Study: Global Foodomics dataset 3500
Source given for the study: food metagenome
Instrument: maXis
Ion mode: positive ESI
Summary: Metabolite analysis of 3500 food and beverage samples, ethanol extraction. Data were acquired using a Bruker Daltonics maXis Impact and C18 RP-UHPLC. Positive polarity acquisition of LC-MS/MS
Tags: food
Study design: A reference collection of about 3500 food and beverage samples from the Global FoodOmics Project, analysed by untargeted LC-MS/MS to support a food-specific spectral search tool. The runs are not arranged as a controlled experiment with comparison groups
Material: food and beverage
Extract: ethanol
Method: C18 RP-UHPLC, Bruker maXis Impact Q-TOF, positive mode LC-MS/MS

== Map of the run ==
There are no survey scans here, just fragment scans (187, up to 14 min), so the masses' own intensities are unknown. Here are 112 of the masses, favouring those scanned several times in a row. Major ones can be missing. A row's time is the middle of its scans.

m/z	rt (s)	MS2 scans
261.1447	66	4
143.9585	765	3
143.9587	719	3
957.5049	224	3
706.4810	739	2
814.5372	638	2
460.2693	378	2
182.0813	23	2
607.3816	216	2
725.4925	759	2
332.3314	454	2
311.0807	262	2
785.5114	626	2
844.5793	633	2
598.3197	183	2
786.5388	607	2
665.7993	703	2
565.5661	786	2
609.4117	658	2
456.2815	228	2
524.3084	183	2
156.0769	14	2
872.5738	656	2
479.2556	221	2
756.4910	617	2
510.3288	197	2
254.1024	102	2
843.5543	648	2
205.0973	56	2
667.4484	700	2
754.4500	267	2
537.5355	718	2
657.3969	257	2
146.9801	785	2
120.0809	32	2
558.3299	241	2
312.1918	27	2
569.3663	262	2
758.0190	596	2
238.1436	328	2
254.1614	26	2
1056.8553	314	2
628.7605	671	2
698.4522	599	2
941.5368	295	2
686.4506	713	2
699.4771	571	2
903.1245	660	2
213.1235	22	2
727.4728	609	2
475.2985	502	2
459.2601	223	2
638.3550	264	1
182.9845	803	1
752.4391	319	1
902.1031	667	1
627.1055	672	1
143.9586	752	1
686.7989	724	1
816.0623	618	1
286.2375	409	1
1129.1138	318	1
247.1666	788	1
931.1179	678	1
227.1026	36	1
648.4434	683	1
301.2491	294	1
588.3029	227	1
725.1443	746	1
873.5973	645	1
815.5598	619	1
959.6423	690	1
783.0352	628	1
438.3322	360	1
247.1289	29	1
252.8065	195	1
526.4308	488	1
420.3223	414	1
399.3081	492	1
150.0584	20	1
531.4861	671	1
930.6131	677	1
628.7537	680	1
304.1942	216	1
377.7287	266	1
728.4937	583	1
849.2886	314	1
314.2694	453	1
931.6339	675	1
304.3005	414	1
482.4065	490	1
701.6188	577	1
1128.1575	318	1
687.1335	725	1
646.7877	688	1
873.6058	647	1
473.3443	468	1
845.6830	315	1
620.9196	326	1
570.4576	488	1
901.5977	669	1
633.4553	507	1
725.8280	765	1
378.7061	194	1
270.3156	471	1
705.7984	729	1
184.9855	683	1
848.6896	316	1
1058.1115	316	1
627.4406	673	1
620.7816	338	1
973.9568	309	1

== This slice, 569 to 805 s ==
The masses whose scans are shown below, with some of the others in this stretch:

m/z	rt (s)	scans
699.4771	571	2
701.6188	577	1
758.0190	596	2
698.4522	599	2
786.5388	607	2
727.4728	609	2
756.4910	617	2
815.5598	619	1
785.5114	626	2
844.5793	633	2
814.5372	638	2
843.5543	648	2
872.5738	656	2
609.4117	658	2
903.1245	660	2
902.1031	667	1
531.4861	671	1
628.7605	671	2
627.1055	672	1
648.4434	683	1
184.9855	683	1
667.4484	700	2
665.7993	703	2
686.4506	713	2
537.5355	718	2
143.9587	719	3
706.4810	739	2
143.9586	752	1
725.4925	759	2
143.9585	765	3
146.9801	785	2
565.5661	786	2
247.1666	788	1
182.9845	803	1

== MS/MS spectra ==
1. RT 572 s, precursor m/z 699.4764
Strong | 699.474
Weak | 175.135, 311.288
Best ion formula, uncertain: C39H70O8P+. What was isolated is the M+2 isotope of that ion.

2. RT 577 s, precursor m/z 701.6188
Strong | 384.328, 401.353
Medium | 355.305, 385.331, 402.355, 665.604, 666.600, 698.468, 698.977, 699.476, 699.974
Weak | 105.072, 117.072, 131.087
Best ion formula, uncertain: C44H81N2O4+. This scan alone may not settle the call.

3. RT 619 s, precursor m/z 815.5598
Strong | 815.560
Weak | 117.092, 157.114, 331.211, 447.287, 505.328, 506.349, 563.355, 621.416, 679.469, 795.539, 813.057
Best ion formula, uncertain: C48H80O8P+. This ion alone may not settle the call.

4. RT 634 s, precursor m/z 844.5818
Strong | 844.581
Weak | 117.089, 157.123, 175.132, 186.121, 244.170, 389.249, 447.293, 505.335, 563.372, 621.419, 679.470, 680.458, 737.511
Best ion formula, uncertain: C47H84NNaO8P+. This ion alone may not settle the call.

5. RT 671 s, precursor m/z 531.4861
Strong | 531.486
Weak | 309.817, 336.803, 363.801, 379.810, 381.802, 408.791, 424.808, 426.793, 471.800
Ion formula C32H64N2NaO2+; adduct and structure open. This ion alone may not settle the call.

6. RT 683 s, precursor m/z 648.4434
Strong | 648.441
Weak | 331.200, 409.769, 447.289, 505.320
Best ion formula, uncertain: C39H63NNaO3S+. This scan alone may not settle the call.

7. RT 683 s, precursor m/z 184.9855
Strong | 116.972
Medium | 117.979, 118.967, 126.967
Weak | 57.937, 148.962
Reads as inorganic or metal-containing ion. (p = 0.80)

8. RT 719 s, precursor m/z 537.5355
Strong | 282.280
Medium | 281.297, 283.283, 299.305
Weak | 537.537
[M+H]+ of C34H68N2O2; a weak lead is N-[2-(hexadecanoylamino)ethyl]hexadecanamide, CCCCCCCCCCCCCCCC(=O)NCCNC(=O)CCCCCCCCCCCCCCC or something close to it. (p = 0.69). Likely class: Fatty Acyls. This scan alone may not settle the call.
Peaks: 282.280: C18H36NO+ | 299.305: C18H39N2O+ | 537.537: C34H69N2O2+ (precursor)

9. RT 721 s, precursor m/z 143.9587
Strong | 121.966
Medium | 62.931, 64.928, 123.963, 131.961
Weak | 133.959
Reads as inorganic or metal-containing ion. (p = 0.80)

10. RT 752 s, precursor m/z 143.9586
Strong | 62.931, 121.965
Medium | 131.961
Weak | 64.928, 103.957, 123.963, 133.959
Reads as inorganic or metal-containing ion. (p = 0.80)

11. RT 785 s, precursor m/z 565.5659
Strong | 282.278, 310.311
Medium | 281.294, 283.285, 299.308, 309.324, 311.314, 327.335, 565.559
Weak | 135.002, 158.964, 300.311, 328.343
Ion formula C36H73N2O2+; adduct and structure open. This scan alone may not settle the call.

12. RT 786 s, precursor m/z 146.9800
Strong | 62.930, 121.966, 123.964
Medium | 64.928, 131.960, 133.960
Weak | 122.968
Reads as inorganic or metal-containing ion. (p = 0.80)

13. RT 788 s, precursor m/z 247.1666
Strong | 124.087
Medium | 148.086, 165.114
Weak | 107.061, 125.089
Best ion formula, uncertain: C12H19N6+. (p = 0.74).
Peaks: 107.061: C6H7N2+ (C6H12N4 lost) | 124.087: C6H10N3+ (C6H9N3 lost) | 148.086: C8H10N3+ (C4H9N3 lost) | 165.114: C8H13N4+ (C4H6N2 lost)

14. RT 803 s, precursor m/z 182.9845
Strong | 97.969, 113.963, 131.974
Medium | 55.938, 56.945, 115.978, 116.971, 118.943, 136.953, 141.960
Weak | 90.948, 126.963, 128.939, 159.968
Reads as inorganic or metal-containing ion. (p = 0.80)

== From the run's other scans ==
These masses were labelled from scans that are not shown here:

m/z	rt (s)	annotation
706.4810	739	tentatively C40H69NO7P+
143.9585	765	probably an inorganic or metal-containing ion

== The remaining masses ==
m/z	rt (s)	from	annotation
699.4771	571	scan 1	perhaps an isotope peak of C39H70O8P+
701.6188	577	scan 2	tentatively C44H81N2O4+
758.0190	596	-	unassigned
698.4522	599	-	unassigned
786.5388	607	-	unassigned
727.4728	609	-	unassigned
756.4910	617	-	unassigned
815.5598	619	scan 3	tentatively C48H80O8P+
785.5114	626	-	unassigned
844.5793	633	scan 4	tentatively C47H84NNaO8P+
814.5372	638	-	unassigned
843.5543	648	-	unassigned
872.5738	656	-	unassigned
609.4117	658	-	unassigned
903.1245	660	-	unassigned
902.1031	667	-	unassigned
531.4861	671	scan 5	probably C32H64N2NaO2+
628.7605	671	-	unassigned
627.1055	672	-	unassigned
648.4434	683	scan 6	tentatively C39H63NNaO3S+
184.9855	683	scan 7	probably an inorganic or metal-containing ion
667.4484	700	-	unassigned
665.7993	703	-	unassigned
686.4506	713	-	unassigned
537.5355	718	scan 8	tentatively N-[2-(hexadecanoylamino)ethyl]hexadecanamide or an isomer, C34H68N2O2 [M+H]+, usually a lab contaminant
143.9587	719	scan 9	probably an inorganic or metal-containing ion
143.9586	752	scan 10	probably an inorganic or metal-containing ion
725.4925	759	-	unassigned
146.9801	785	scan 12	probably an inorganic or metal-containing ion
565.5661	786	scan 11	probably C36H73N2O2+
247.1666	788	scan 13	tentatively C12H19N6+
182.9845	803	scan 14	probably an inorganic or metal-containing ion